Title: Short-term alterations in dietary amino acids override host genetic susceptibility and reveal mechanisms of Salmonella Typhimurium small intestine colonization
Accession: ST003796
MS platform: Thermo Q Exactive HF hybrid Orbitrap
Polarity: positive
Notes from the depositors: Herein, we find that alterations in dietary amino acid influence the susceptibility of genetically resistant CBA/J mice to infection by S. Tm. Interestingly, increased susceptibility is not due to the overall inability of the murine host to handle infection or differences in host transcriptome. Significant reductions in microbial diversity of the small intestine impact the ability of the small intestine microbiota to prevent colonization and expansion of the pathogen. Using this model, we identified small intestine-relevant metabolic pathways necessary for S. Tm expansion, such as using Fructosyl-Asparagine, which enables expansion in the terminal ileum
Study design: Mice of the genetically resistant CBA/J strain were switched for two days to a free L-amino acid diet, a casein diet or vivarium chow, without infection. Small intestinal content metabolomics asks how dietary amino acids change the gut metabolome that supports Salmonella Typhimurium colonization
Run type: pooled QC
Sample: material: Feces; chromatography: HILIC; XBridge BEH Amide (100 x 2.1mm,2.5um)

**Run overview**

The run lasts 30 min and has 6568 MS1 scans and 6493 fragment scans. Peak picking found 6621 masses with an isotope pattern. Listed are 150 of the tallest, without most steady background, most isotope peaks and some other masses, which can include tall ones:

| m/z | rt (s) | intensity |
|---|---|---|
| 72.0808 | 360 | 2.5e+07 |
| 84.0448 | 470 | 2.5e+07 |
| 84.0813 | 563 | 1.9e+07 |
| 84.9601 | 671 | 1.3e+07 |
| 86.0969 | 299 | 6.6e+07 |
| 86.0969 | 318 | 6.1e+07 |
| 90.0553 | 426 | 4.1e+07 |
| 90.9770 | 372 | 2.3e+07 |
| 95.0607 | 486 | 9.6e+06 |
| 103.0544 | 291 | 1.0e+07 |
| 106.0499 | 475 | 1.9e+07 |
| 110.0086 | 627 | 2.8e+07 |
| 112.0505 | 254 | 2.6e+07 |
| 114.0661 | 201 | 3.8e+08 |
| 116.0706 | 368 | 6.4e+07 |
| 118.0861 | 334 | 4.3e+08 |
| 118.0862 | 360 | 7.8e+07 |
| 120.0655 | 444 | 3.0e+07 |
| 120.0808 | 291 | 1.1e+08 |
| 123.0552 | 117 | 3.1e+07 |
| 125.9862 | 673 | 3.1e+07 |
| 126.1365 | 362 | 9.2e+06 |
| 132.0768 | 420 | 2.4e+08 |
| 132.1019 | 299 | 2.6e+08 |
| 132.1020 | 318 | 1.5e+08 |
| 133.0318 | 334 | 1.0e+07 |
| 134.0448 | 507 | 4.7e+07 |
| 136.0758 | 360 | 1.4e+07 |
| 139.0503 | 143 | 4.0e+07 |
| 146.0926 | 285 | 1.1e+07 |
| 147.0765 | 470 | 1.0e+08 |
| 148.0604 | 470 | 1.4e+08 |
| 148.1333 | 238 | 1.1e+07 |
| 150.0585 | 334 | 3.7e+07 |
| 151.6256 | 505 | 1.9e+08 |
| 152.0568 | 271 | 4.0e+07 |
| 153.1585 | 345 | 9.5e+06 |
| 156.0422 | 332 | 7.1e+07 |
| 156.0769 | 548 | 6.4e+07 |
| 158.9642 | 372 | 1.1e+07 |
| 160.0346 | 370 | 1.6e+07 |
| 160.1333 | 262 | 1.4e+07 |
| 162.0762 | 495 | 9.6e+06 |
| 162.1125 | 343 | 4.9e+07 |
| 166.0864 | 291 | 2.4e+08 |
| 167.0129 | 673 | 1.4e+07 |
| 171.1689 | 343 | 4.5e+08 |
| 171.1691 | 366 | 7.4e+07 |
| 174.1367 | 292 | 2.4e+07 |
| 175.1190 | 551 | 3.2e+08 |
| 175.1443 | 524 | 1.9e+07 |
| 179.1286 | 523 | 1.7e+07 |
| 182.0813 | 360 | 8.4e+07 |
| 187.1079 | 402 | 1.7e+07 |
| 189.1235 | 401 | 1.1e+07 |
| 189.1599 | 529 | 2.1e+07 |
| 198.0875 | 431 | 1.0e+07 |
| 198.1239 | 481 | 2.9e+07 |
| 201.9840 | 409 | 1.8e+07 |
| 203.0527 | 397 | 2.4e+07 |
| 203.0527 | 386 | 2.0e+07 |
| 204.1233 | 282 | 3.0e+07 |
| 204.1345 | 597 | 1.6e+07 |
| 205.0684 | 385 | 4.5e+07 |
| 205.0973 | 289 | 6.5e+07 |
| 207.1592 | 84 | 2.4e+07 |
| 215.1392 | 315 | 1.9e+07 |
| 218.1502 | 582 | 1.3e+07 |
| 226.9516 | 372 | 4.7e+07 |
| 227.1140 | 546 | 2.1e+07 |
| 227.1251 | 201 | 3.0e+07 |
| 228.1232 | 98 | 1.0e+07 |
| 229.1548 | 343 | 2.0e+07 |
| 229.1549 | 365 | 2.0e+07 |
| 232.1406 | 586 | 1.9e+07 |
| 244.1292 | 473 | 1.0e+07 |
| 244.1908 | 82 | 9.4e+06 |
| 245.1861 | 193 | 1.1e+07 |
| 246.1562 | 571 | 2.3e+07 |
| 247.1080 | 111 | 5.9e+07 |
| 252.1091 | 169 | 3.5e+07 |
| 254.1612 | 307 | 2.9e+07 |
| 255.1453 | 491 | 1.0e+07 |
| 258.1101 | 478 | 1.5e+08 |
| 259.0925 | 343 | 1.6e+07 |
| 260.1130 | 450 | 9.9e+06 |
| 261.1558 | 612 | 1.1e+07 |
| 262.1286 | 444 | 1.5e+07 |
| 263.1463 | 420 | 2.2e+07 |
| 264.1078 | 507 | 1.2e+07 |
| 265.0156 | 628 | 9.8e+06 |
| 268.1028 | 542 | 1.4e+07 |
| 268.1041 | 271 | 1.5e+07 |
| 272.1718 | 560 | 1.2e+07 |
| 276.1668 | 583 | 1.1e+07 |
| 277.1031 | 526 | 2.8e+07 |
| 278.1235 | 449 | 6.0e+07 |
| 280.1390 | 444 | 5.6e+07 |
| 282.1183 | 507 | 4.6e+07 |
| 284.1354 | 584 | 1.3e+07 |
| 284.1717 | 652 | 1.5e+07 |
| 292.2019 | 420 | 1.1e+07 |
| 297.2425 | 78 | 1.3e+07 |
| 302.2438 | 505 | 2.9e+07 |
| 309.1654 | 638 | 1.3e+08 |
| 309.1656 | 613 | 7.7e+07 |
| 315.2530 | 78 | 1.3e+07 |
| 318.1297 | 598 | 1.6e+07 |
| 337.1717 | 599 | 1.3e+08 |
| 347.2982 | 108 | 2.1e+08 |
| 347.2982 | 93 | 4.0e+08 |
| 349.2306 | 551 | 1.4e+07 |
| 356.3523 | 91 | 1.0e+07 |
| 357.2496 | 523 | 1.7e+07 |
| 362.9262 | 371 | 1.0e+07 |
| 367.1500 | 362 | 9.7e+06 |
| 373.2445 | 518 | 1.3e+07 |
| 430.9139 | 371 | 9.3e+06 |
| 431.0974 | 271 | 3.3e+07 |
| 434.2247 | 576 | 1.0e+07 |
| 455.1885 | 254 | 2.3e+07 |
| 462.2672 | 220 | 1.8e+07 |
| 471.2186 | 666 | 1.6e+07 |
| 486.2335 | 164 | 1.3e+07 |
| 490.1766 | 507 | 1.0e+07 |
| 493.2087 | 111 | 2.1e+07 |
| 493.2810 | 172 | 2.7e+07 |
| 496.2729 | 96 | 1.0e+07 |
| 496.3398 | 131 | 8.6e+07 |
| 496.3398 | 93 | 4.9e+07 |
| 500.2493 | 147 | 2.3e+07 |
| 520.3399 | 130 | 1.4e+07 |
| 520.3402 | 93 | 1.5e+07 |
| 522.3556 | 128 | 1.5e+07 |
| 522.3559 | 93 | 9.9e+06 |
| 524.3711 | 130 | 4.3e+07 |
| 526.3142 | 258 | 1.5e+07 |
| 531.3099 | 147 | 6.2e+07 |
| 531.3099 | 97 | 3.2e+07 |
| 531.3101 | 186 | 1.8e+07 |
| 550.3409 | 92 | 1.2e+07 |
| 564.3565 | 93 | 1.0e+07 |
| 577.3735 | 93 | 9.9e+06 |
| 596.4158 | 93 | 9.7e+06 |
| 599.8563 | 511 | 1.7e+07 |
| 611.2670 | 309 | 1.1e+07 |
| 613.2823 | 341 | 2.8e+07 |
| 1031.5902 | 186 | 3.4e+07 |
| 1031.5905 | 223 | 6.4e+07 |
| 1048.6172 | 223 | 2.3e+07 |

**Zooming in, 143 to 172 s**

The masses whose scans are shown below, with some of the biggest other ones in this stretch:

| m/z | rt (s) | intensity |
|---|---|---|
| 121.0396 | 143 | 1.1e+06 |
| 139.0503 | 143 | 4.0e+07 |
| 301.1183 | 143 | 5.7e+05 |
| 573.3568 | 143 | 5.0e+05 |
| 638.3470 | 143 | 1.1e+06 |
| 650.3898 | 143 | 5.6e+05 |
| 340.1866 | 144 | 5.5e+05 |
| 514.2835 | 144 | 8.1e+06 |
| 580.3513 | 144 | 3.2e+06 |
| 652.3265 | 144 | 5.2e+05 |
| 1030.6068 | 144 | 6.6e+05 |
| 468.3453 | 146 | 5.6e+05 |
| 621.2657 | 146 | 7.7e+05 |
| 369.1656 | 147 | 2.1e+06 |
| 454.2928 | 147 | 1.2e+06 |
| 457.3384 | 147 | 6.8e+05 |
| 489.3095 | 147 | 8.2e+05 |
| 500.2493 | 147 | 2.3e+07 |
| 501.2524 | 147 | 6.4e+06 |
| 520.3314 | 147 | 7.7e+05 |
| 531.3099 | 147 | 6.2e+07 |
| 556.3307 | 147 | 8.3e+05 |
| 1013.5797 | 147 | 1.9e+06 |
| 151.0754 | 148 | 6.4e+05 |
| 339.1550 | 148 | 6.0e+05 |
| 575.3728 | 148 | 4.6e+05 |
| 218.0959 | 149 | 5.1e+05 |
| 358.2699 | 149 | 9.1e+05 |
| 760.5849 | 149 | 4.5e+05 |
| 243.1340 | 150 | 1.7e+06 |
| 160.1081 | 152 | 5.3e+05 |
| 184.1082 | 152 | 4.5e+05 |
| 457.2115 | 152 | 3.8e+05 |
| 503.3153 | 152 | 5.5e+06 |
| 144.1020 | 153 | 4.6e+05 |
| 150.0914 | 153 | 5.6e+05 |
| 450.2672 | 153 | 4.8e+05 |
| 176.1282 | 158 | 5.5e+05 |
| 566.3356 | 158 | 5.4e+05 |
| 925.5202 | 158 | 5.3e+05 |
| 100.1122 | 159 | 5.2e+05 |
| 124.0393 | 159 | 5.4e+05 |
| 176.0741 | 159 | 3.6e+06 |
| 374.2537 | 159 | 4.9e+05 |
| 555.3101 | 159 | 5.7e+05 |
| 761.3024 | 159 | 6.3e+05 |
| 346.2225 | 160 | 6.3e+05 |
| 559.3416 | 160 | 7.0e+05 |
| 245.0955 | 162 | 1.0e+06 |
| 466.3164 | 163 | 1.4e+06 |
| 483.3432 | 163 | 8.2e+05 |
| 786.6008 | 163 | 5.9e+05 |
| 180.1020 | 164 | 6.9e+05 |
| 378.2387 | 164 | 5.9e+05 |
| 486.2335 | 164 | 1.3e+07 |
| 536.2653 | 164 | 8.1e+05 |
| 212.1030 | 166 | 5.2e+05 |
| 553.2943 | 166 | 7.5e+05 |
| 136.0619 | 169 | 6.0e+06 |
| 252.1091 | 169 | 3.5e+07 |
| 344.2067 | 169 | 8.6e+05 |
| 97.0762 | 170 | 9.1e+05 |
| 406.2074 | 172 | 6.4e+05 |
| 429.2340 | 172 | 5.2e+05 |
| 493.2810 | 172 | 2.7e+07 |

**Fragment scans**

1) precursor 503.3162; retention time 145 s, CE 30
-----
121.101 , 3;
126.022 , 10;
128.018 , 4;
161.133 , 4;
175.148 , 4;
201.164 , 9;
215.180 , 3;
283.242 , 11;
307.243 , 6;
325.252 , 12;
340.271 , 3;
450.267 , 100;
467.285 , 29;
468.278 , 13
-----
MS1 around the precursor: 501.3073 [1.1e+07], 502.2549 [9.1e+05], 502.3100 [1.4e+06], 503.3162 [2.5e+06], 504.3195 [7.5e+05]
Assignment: [M+NH4]+ of C25H43NO6S; best candidate, uncertain: CC(CC(=O)NCCS(=O)(=O)O)C1CCC2C3C(O)CC4CC(O)CCC4(C)C3CCC12C.
Candidates for C25H43NO6S [M+NH4]+, with the chance of each: 0.58 CC(CC(=O)NCCS(=O)(=O)O)C1CCC2C3C(O)CC4CC(O)CCC4(C)C3CCC12C | 0.08 CC(CC(=O)NCCS(=O)(=O)O)C1CCC2C1C(C)CC1C2C(O)CC2CC(O)CCC21C | 0.34 something else
Annotated peaks: 468.278: C25H42NO5S+ (loss of H2O + NH3) | 450.267: C25H40NO4S+ (loss of 2 H2O + NH3) | 325.252: C23H33O+ | 201.164: C15H21+ | 175.148: C13H19+ | 126.022: C2H8NO3S+

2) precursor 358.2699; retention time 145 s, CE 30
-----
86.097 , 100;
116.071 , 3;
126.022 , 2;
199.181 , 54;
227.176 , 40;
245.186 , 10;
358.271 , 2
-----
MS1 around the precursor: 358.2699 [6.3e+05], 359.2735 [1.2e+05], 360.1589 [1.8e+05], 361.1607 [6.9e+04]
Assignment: Likely formula C18H35N3O4 ([M+H]+, ion C18H36N3O4+).
Candidates for C18H35N3O4 [M+H]+, with the chance of each: 0.15 Leu-leu-leu, CC(C)CC(N)C(=O)NC(CC(C)C)C(=O)NC(CC(C)C)C(=O)O | 0.04 Ile-Ile-Ile, CCC(C)C(N)C(=O)NC(C(=O)NC(C(=O)O)C(C)CC)C(C)CC | 0.81 something else
Annotated peaks: 358.271: C18H36N3O4+ (precursor) | 245.186: C12H25N2O3+ | 227.176: C12H23N2O2+ | 199.181: C11H23N2O+ | 86.097: C5H12N+

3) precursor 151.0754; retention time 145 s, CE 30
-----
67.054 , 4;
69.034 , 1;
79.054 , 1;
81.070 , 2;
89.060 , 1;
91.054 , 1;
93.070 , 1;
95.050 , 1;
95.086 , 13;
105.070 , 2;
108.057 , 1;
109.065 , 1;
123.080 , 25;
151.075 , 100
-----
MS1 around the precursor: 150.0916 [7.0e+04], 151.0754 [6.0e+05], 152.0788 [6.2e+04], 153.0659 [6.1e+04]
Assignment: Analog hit: 4-Methylcatechol | Cc1ccc(O)c(O)c1 | [M+H]+ | delta +26.0157 | +C2H2. (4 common, 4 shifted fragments) So [M+H]+ of C9H10O2. Most simply C2H2 more (two carbons and a double bond), position undetermined. The scaffold is a hypothesis.
Annotated peaks: 151.075: C9H11O2+ (precursor) | 123.080: C8H11O+ (loss of CO) | 109.065: C7H9O+ (loss of C2H2O) | 105.070: C8H9+ (loss of CH2O2) | 95.086: C7H11+ (loss of C2O2) | 95.050: C6H7O+ (loss of C3H4O) | 93.070: C7H9+ (loss of C2H2O2) | 81.070: C6H9+ (loss of C3H2O2) | 79.054: C6H7+ (loss of C3H4O2) | 69.034: C4H5O+ (loss of C5H6O) | 67.054: C5H7+ (loss of C4H4O2)

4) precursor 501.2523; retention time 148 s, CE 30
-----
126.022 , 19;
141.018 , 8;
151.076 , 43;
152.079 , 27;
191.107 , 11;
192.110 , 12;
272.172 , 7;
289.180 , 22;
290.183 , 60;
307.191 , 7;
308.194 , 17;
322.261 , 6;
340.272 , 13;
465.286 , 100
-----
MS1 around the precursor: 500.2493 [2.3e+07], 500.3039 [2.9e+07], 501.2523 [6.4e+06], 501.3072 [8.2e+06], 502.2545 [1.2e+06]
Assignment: Ion formula C24H38NO10+; adduct and structure open. What was isolated is the M+1 isotope of that ion. The spectrum may be mixed.

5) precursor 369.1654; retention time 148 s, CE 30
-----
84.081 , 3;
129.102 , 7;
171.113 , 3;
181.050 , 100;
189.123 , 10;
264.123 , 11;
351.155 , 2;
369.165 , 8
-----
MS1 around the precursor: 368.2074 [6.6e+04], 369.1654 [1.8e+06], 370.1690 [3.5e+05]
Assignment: Likely formula C17H24N2O7 ([M+H]+, ion C17H25N2O7+). Class: Carboxylic acids and derivatives.
Candidates for C17H24N2O7 [M+H]+, with the chance of each: 0.21 COc1cc(C(=O)NCCCCC(NC(C)=O)C(=O)O)cc(OC)c1O (in silico) | 0.79 something else
Annotated peaks: 369.165: C17H25N2O7+ (precursor) | 264.123: C14H18NO4+ | 189.123: C8H17N2O3+ | 181.050: C9H9O4+ | 129.102: C6H13N2O+

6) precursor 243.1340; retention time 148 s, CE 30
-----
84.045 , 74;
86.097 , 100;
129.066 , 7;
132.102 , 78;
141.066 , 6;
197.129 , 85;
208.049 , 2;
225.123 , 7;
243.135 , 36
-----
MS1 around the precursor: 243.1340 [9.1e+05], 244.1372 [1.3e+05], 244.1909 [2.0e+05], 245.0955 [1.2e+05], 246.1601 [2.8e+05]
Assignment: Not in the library, but it fragments like Pyroglutamylvaline (CC(C)C(NC(=O)C1CCC(=O)N1)C(=O)O) offset by +14.0157 = +CH2. 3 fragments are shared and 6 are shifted. Likely C11H18N2O4, observed as [M+H]+. Probably one more CH2 (methylated form or homolog); the site is not known. Treat the relationship as a lead only.
Annotated peaks: 243.135: C11H19N2O4+ (precursor) | 225.123: C11H17N2O3+ (loss of H2O) | 197.129: C10H17N2O2+ (loss of CH2O2) | 132.102: C6H14NO2+ | 129.066: C5H9N2O2+ | 86.097: C5H12N+ | 84.045: C4H6NO+

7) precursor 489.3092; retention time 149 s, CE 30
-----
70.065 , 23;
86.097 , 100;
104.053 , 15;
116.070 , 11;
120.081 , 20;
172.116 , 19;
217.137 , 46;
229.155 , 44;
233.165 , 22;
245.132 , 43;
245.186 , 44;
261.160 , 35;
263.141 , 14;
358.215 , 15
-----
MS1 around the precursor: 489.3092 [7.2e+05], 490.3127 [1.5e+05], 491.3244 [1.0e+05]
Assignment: Likely formula C26H40N4O5 ([M+H]+, ion C26H41N4O5+). This scan alone may not settle the call.
Annotated peaks: 358.215: C23H26N4+• | 261.160: C15H21N2O2+ | 245.186: C12H25N2O3+ | 245.132: C19H17+ | 233.165: C14H21N2O+ | 229.155: C11H21N2O3+ | 120.081: C8H10N+ | 116.070: C5H10NO2+ | 86.097: C5H12N+ | 70.065: C4H8N+

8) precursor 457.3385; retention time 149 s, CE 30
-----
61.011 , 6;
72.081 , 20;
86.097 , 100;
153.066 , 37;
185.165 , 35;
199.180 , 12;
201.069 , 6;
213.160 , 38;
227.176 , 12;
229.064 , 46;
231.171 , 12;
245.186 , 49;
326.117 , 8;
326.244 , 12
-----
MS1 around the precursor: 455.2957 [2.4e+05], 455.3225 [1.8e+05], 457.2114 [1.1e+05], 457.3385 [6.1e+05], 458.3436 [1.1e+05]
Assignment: Likely formula C23H44N4O5 ([M+H]+, ion C23H45N4O5+).
Annotated peaks: 326.244: C17H32N3O3+ | 245.186: C12H25N2O3+ | 231.171: C11H23N2O3+ | 227.176: C12H23N2O2+ | 213.160: C11H21N2O2+ | 201.069: C16H9+ | 199.180: C11H23N2O+ | 185.165: C10H21N2O+ | 153.066: C7H9N2O2+ | 86.097: C5H12N+ | 72.081: C4H10N+

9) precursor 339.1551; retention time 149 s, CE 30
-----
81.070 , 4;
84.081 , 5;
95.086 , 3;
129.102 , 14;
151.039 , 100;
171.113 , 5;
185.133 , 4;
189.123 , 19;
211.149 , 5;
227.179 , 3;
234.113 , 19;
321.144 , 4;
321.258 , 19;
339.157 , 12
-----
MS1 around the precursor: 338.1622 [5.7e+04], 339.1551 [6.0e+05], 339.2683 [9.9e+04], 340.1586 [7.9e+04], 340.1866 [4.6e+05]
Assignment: Likely formula C16H22N2O6 ([M+H]+, ion C16H23N2O6+).
Candidates for C16H22N2O6 [M+H]+, with the chance of each: 0.12 COc1cccc(C(=O)NCCCCC(NC(C)=O)C(=O)O)c1O (in silico) | 0.03 COc1cc(C(=O)NCCCCC(NC(C)=O)C(=O)O)ccc1O (in silico) | 0.85 something else
Annotated peaks: 339.157: C16H23N2O6+ (precursor) | 321.144: C16H21N2O5+ (loss of H2O) | 234.113: C13H16NO3+ | 189.123: C8H17N2O3+ | 185.133: C14H17+ | 171.113: C8H15N2O2+ | 151.039: C8H7O3+ | 129.102: C6H13N2O+ | 84.081: C5H10N+ | 81.070: C6H9+

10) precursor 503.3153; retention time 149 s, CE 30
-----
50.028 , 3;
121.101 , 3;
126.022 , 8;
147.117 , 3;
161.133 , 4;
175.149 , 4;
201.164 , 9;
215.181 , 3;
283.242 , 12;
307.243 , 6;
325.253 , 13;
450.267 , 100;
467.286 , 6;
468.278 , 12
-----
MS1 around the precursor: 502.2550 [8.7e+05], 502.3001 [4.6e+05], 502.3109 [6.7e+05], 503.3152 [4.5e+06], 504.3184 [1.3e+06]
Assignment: [M+NH4]+ of C25H43NO6S; best candidate, uncertain: CC(CC(=O)NCCS(=O)(=O)O)C1CCC2C3C(O)CC4CC(O)CCC4(C)C3CCC12C.
Candidates for C25H43NO6S [M+NH4]+, with the chance of each: 0.60 CC(CC(=O)NCCS(=O)(=O)O)C1CCC2C3C(O)CC4CC(O)CCC4(C)C3CCC12C | 0.08 CC(CC(=O)NCCS(=O)(=O)O)C1CCC2C1C(C)CC1C2C(O)CC2CC(O)CCC21C | 0.32 something else
Annotated peaks: 468.278: C25H42NO5S+ (loss of H2O + NH3) | 450.267: C25H40NO4S+ (loss of 2 H2O + NH3) | 325.253: C23H33O+ | 307.243: C23H31+ | 201.164: C15H21+ | 175.149: C13H19+ | 126.022: C2H8NO3S+

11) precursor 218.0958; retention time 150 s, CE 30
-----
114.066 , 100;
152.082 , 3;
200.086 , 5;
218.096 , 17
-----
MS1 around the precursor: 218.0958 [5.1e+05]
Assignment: Best ion formula, uncertain: C8H16N3O2S+.
Annotated peaks: 218.096: C8H16N3O2S+ (precursor) | 200.086: C8H14N3OS+ (loss of H2O) | 114.066: C4H8N3O+

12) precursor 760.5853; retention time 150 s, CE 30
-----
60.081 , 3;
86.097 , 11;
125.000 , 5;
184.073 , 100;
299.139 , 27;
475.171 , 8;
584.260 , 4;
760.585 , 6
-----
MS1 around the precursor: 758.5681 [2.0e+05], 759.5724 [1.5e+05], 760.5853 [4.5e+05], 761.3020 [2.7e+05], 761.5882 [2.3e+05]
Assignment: Lipid: PC 34:1 (C42H82NO8P, [M+H]+).
Annotated peaks: 760.585: C42H83NO8P+ (precursor) | 184.073: C5H15NO4P+ | 125.000: C2H6O4P+ | 86.097: C5H12N+

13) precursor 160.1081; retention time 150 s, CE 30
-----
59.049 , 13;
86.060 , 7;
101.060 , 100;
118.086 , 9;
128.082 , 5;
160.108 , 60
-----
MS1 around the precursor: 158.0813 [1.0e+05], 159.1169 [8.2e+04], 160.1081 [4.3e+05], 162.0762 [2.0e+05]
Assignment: Likely formula C6H13N3O2 ([M+H]+, ion C6H14N3O2+). Class: Carboxylic acids and derivatives.
Candidates for C6H13N3O2 [M+H]+, with the chance of each: 0.36 Guanidinobutyric acid methyl ester, COC(=O)CCCNC(=N)N | 0.07 delta-guanidinovaleric acid, N=C(N)NCCCCC(=O)O | 0.57 something else
Annotated peaks: 160.108: C6H14N3O2+ (precursor) | 128.082: C5H10N3O+ (loss of CH4O) | 118.086: C5H12NO2+ (loss of CH2N2) | 101.060: C5H9O2+ (loss of CH5N3) | 86.060: C4H8NO+ (loss of C2H6N2O) | 59.049: C3H7O+

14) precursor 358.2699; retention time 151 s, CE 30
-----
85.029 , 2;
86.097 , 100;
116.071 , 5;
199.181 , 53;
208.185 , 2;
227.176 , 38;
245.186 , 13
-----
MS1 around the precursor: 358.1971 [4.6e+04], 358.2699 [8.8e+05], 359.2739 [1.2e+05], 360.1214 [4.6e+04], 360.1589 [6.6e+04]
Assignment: Likely formula C18H35N3O4 ([M+H]+, ion C18H36N3O4+).
Candidates for C18H35N3O4 [M+H]+, with the chance of each: 0.15 Leu-leu-leu, CC(C)CC(N)C(=O)NC(CC(C)C)C(=O)NC(CC(C)C)C(=O)O | 0.04 Ile-Ile-Ile, CCC(C)C(N)C(=O)NC(C(=O)NC(C(=O)O)C(C)CC)C(C)CC | 0.81 something else
Annotated peaks: 245.186: C12H25N2O3+ | 227.176: C12H23N2O2+ | 199.181: C11H23N2O+ | 116.071: C5H10NO2+ | 86.097: C5H12N+

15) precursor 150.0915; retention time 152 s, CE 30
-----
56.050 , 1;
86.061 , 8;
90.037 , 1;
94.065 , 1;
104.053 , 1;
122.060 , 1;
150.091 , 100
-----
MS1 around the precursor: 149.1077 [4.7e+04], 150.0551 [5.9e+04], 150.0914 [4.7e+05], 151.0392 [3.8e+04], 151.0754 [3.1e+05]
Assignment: Best ion formula, uncertain: C9H12NO+.
Annotated peaks: 150.091: C9H12NO+ (precursor) | 122.060: C7H8NO+ (loss of C2H4) | 94.065: C6H8N+ (loss of C3H4O) | 86.061: C4H8NO+ (loss of C5H4) | 56.050: C3H6N+ (loss of C6H6O)

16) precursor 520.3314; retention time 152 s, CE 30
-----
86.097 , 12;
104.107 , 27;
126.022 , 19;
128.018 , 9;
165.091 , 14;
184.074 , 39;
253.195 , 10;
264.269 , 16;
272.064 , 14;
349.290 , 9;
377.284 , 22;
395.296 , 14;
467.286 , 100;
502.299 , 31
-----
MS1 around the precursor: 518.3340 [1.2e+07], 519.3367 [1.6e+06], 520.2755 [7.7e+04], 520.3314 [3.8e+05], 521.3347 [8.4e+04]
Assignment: Fragments with one fitting formula: 104.107 C5H14NO+, 86.097 C5H12N+. No formula scored well. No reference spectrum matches.

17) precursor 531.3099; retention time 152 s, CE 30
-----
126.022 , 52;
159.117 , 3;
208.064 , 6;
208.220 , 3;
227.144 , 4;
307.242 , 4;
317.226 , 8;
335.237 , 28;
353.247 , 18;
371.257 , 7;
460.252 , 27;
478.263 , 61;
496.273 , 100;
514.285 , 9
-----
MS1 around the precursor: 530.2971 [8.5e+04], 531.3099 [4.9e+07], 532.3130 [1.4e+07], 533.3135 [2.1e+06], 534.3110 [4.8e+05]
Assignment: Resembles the [M+NH4]+ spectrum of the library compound (CC(CCC(=O)O)C1CCC2C3C(O)CC4CC(NCCS(=O)(=O)O)CCC4(C)C3CCC12C, m/z 517.3306); the precursor differs by +O -H2. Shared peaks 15, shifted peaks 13. So [M+NH4]+ of C26H43NO7S. Probably CH2 oxidized to a carbonyl; the site is not known. The scaffold is a hypothesis.
Annotated peaks: 514.285: C26H44NO7S+ (loss of NH3) | 496.273: C26H42NO6S+ (loss of H2O + NH3) | 478.263: C26H40NO5S+ (loss of 2 H2O + NH3) | 460.252: C26H38NO4S+ | 227.144: C16H19O+ | 159.117: C12H15+ | 126.022: C2H8NO3S+

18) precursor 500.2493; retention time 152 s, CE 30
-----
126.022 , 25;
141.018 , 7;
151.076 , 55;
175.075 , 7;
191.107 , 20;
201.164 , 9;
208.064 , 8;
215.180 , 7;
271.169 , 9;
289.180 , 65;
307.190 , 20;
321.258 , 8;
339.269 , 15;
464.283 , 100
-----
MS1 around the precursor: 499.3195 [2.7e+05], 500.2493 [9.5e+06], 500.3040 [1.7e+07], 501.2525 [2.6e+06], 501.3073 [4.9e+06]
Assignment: Likely formula C24H34O10 ([M+NH4]+, ion C24H38NO10+). The spectrum may be mixed.
Annotated peaks: 307.190: C18H27O4+ | 289.180: C18H25O3+ | 271.169: C18H23O2+ | 215.180: C16H23+ | 201.164: C15H21+ | 191.107: C12H15O2+ | 175.075: C11H11O2+ | 151.076: C9H11O2+ | 141.018: C6H5O4+

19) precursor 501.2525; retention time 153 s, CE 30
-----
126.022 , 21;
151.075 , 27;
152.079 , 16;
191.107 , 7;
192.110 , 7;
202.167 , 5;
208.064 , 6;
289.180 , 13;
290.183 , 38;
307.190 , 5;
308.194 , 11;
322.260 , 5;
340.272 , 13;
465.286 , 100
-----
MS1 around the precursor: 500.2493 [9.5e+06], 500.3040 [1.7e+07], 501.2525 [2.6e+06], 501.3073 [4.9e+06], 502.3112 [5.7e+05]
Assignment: Ion formula C24H38NO10+; adduct and structure open. What was isolated is the M+1 isotope of that ion. The spectrum may be mixed.

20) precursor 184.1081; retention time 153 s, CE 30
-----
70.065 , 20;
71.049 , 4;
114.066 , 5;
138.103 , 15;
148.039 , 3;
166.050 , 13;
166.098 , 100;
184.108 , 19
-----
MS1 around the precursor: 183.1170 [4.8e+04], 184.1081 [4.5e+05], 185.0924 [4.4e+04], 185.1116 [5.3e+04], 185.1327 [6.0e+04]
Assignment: Ion formula C8H14N3O2+; adduct and structure open.
Annotated peaks: 184.108: C8H14N3O2+ (precursor) | 166.098: C8H12N3O+ (loss of H2O) | 138.103: C7H12N3+ (loss of CH2O2) | 114.066: C4H8N3O+ (loss of C4H6O) | 70.065: C4H8N+

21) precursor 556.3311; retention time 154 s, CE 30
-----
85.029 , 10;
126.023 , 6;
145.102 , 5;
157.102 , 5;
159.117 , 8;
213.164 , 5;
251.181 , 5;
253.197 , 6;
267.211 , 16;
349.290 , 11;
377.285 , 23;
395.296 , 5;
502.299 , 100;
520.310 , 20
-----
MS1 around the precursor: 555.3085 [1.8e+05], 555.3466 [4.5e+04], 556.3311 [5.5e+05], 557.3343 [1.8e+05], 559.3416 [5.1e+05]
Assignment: Likely formula C29H49NO7S ([M+H]+, ion C29H50NO7S+).
Annotated peaks: 520.310: C29H46NO5S+ (loss of 2 H2O) | 502.299: C29H44NO4S+ (loss of 3 H2O) | 377.285: C27H37O+ | 267.211: C20H27+ | 213.164: C16H21+ | 159.117: C12H15+ | 157.102: C12H13+ | 145.102: C11H13+ | 126.023: C2H8NO3S+ | 85.029: C4H5O2+

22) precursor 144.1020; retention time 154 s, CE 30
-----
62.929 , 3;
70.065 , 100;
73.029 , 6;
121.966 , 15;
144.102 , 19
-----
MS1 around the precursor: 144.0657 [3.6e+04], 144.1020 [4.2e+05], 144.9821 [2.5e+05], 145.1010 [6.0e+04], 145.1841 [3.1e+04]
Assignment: Ion formula C7H14NO2+; adduct and structure open.
Annotated peaks: 144.102: C7H14NO2+ (precursor) | 73.029: C3H5O2+ (loss of C4H9N) | 70.065: C4H8N+ (loss of C3H6O2)

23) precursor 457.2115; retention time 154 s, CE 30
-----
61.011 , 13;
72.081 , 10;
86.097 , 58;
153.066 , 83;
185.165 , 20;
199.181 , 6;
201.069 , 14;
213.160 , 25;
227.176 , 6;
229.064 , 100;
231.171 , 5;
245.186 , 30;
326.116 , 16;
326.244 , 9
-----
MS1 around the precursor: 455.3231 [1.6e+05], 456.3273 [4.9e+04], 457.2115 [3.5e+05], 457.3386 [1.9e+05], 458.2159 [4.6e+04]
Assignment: Fragments with one fitting formula: 153.066 C7H9N2O2+, 86.097 C5H12N+, 72.081 C4H10N+. Ranked ion formulas (unconfirmed): C20H33N4O6S+, score 0.32. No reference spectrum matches.

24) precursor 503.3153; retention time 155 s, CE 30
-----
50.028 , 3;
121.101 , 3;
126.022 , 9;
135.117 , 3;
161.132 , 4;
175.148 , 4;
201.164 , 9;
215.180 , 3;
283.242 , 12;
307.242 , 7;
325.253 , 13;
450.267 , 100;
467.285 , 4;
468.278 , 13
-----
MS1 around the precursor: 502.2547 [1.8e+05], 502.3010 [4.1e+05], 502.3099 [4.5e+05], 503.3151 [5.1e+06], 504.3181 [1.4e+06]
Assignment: [M+NH4]+ of C25H43NO6S; best candidate, uncertain: CC(CC(=O)NCCS(=O)(=O)O)C1CCC2C3C(O)CC4CC(O)CCC4(C)C3CCC12C. Class: Steroids and steroid derivatives.
Candidates for C25H43NO6S [M+NH4]+, with the chance of each: 0.60 CC(CC(=O)NCCS(=O)(=O)O)C1CCC2C3C(O)CC4CC(O)CCC4(C)C3CCC12C | 0.08 CC(CC(=O)NCCS(=O)(=O)O)C1CCC2C1C(C)CC1C2C(O)CC2CC(O)CCC21C | 0.32 something else
Annotated peaks: 468.278: C25H42NO5S+ (loss of H2O + NH3) | 450.267: C25H40NO4S+ (loss of 2 H2O + NH3) | 325.253: C23H33O+ | 201.164: C15H21+ | 126.022: C2H8NO3S+

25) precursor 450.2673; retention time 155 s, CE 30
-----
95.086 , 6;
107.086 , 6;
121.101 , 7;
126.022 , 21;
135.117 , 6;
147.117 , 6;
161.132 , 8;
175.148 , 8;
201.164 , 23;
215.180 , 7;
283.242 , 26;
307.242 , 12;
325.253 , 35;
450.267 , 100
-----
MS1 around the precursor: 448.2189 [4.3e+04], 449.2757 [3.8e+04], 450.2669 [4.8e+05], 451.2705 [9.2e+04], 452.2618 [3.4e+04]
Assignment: Appears at about the same time as scan 1, and together they fit one molecule, C25H43NO6S, as [M+NH4]+ there and [M+H-2H2O]+ here. So this ion is probably C25H40NO4S+.
Annotated peaks: 450.267: C25H40NO4S+ (precursor) | 325.253: C23H33O+ | 307.242: C23H31+ | 283.242: C21H31+ | 215.180: C16H23+ | 201.164: C15H21+ | 175.148: C13H19+ | 161.132: C12H17+ | 147.117: C11H15+ | 135.117: C10H15+ | 126.022: C2H8NO3S+ | 121.101: C9H13+ | 107.086: C8H11+ | 95.086: C7H11+

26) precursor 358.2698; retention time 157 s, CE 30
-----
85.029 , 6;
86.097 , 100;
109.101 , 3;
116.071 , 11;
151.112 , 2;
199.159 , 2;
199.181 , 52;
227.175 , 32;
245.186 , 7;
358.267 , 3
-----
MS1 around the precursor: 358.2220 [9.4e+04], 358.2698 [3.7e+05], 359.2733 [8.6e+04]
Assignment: Likely formula C18H35N3O4 ([M+H]+, ion C18H36N3O4+).
Candidates for C18H35N3O4 [M+H]+, with the chance of each: 0.15 Leu-leu-leu, CC(C)CC(N)C(=O)NC(CC(C)C)C(=O)NC(CC(C)C)C(=O)O | 0.04 Ile-Ile-Ile, CCC(C)C(N)C(=O)NC(C(=O)NC(C(=O)O)C(C)CC)C(C)CC | 0.81 something else
Annotated peaks: 358.267: C18H36N3O4+ (precursor) | 245.186: C12H25N2O3+ | 227.175: C12H23N2O2+ | 199.181: C11H23N2O+ | 116.071: C5H10NO2+ | 86.097: C5H12N+ | 85.029: C4H5O2+

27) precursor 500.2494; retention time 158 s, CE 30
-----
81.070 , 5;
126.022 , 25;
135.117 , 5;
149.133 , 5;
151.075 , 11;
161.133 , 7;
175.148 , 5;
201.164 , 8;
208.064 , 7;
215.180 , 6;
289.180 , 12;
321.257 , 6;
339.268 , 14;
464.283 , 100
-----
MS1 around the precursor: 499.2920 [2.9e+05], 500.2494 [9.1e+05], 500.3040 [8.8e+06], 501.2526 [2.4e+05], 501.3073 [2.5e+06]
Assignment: Ion formula C24H38NO10+; adduct and structure open. This scan alone may not settle the call. Some main peaks are unassigned, so the spectrum may be mixed. The spectrum may be mixed.

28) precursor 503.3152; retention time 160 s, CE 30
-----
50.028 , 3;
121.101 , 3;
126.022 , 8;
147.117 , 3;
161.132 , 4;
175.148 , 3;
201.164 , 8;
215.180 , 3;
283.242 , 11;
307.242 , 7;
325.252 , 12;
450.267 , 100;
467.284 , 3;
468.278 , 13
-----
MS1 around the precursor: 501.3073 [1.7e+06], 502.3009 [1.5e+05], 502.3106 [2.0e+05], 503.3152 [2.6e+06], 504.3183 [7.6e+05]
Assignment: [M+NH4]+ of C25H43NO6S; best candidate, uncertain: CC(CC(=O)NCCS(=O)(=O)O)C1CCC2C3C(O)CC4CC(O)CCC4(C)C3CCC12C. Class: Steroids and steroid derivatives.
Candidates for C25H43NO6S [M+NH4]+, with the chance of each: 0.59 CC(CC(=O)NCCS(=O)(=O)O)C1CCC2C3C(O)CC4CC(O)CCC4(C)C3CCC12C | 0.08 CC(CC(=O)NCCS(=O)(=O)O)C1CCC2C1C(C)CC1C2C(O)CC2CC(O)CCC21C | 0.33 something else
Annotated peaks: 468.278: C25H42NO5S+ (loss of H2O + NH3) | 450.267: C25H40NO4S+ (loss of 2 H2O + NH3) | 325.252: C23H33O+ | 201.164: C15H21+ | 126.022: C2H8NO3S+

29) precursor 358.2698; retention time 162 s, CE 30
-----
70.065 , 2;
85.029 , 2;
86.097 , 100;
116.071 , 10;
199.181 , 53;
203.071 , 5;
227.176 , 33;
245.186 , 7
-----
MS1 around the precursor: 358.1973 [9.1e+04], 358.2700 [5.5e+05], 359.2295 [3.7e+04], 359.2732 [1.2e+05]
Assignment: Likely formula C18H35N3O4 ([M+H]+, ion C18H36N3O4+).
Candidates for C18H35N3O4 [M+H]+, with the chance of each: 0.15 Leu-leu-leu, CC(C)CC(N)C(=O)NC(CC(C)C)C(=O)NC(CC(C)C)C(=O)O | 0.04 Ile-Ile-Ile, CCC(C)C(N)C(=O)NC(C(=O)NC(C(=O)O)C(C)CC)C(C)CC | 0.81 something else
Annotated peaks: 245.186: C12H25N2O3+ | 227.176: C12H23N2O2+ | 199.181: C11H23N2O+ | 116.071: C5H10NO2+ | 86.097: C5H12N+

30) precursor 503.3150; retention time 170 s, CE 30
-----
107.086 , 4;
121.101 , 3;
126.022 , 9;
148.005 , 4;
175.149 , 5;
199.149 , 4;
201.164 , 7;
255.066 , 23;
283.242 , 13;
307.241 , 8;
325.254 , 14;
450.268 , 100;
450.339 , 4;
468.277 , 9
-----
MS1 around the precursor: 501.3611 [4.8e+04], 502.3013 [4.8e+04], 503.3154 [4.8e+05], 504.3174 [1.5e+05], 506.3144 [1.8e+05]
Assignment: CC(CC(=O)NCCS(=O)(=O)O)C1CCC2C3C(O)CC4CC(O)CCC4(C)C3CCC12C or a close isomer (C25H43NO6S, [M+NH4]+).
Candidates for C25H43NO6S [M+NH4]+, with the chance of each: 0.41 CC(CC(=O)NCCS(=O)(=O)O)C1CCC2C3C(O)CC4CC(O)CCC4(C)C3CCC12C | 0.12 CC(CC(=O)NCCS(=O)(=O)O)C1CCC2C1C(C)CC1C2C(O)CC2CC(O)CCC21C | 0.06 CC12CCC(O)CC1CCC1C2CC(O)C2(C)C(CCCC(=O)NCCS(=O)(=O)O)CCC12 | 0.41 something else
Annotated peaks: 468.277: C25H42NO5S+ (loss of H2O + NH3) | 450.268: C25H40NO4S+ (loss of 2 H2O + NH3) | 325.254: C23H33O+ | 307.241: C15H35N2O2S+ | 201.164: C15H21+ | 175.149: C13H19+ | 126.022: C2H8NO3S+

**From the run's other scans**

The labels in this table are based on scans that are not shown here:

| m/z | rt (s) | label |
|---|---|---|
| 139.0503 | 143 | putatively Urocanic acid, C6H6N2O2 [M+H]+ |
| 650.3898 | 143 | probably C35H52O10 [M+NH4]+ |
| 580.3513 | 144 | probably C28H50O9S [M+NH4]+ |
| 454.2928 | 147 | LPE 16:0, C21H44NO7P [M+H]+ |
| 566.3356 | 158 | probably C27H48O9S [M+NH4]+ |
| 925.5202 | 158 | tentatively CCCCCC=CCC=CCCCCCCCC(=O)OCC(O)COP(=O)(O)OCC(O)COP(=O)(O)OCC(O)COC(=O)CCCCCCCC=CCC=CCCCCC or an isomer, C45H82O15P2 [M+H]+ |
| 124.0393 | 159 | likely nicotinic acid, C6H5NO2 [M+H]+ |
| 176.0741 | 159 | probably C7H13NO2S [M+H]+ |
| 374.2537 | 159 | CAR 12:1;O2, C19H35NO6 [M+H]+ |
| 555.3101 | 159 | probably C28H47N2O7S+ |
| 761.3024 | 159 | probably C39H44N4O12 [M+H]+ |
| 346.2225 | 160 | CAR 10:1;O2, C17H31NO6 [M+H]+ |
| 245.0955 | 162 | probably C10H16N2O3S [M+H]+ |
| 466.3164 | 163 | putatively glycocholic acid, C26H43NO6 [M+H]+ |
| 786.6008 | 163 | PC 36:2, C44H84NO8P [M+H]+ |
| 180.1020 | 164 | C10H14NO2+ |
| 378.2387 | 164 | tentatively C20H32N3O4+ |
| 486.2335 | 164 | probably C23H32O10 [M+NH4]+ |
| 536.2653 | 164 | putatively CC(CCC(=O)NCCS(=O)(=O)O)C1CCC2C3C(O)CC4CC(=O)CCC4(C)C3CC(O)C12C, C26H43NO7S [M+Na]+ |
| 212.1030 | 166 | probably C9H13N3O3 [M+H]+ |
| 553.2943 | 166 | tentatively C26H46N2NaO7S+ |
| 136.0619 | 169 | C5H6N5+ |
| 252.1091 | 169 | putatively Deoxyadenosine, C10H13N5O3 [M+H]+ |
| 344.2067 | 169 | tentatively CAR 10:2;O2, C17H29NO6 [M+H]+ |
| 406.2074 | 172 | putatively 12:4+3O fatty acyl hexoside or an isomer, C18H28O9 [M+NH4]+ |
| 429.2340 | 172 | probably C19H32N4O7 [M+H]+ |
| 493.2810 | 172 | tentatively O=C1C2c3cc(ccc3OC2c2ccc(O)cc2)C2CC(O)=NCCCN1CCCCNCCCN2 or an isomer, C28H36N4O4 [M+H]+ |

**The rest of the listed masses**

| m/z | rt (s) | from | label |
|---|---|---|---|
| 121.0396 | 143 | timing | probably [M+H-H2O]+ of the molecule that gives 139.0503 (putatively Urocanic acid) |
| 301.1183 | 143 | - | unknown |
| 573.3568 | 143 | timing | probably [M+NH4]+ of the molecule that gives 556.3307 (C29H49NO7S) |
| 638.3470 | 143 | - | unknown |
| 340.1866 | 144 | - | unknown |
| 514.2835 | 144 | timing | probably [M+H]+ of the molecule that gives 531.3099 (C26H43NO7S) |
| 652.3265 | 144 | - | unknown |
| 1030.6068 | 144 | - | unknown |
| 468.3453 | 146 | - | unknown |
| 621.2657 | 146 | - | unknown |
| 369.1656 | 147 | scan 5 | probably C17H24N2O7 [M+H]+ |
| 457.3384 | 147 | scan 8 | probably C23H44N4O5 [M+H]+ |
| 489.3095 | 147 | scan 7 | probably C26H40N4O5 [M+H]+ |
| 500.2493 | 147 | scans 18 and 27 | probably C24H34O10 [M+NH4]+ (the spectrum may be mixed) |
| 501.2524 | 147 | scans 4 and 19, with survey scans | probably an isotope peak of 500.2493 |
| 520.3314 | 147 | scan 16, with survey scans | probably an isotope peak of 517.3307 |
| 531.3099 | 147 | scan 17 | probably C26H43NO7S [M+NH4]+ |
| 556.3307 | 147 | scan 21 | probably C29H49NO7S [M+H]+ |
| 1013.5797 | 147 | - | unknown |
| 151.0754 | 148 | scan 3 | probably C9H10O2 [M+H]+ |
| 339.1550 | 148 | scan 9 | probably C16H22N2O6 [M+H]+ |
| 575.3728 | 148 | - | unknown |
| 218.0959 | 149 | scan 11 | tentatively C8H16N3O2S+ |
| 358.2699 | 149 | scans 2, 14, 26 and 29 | probably C18H35N3O4 [M+H]+ |
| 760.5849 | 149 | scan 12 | PC 34:1, C42H82NO8P [M+H]+ |
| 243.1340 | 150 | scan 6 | probably C11H18N2O4 [M+H]+ |
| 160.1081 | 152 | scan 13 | probably C6H13N3O2 [M+H]+ |
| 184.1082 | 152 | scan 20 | C8H14N3O2+ |
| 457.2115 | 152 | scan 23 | unknown |
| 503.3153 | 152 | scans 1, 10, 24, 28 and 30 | CC(CC(=O)NCCS(=O)(=O)O)C1CCC2C3C(O)CC4CC(O)CCC4(C)C3CCC12C or an isomer, C25H43NO6S [M+NH4]+ |
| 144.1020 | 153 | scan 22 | C7H14NO2+ |
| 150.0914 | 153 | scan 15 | tentatively C9H12NO+ |
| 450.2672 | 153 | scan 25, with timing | probably [M+H-2H2O]+ of the molecule that gives 503.3153 (C25H43NO6S) |
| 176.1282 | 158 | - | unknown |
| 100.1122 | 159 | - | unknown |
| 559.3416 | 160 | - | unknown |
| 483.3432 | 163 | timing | probably [M+NH4]+ of the molecule that gives 466.3164 (putatively glycocholic acid) |
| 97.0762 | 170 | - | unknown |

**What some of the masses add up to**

- At 143 s, 2 masses probably come from one molecule, putatively Urocanic acid (C6H6N2O2): 139.0503 [M+H]+ and 121.0396 [M+H-H2O]+.
- At 147 s, 2 masses probably come from one molecule, C26H43NO7S: 531.3099 [M+NH4]+ and 514.2835 [M+H]+.
- At 147 s, 2 masses probably come from one molecule, C29H49NO7S: 556.3307 [M+H]+ and 573.3568 [M+NH4]+.
- At 152 s, 2 masses probably come from one molecule, CC(CC(=O)NCCS(=O)(=O)O)C1CCC2C3C(O)CC4CC(O)CCC4(C)C3CCC12C or an isomer (C25H43NO6S): 503.3153 [M+NH4]+ and 450.2672 [M+H-2H2O]+.
- At 163 s, 2 masses probably come from one molecule, putatively glycocholic acid (C26H43NO6): 466.3164 [M+H]+ and 483.3432 [M+NH4]+.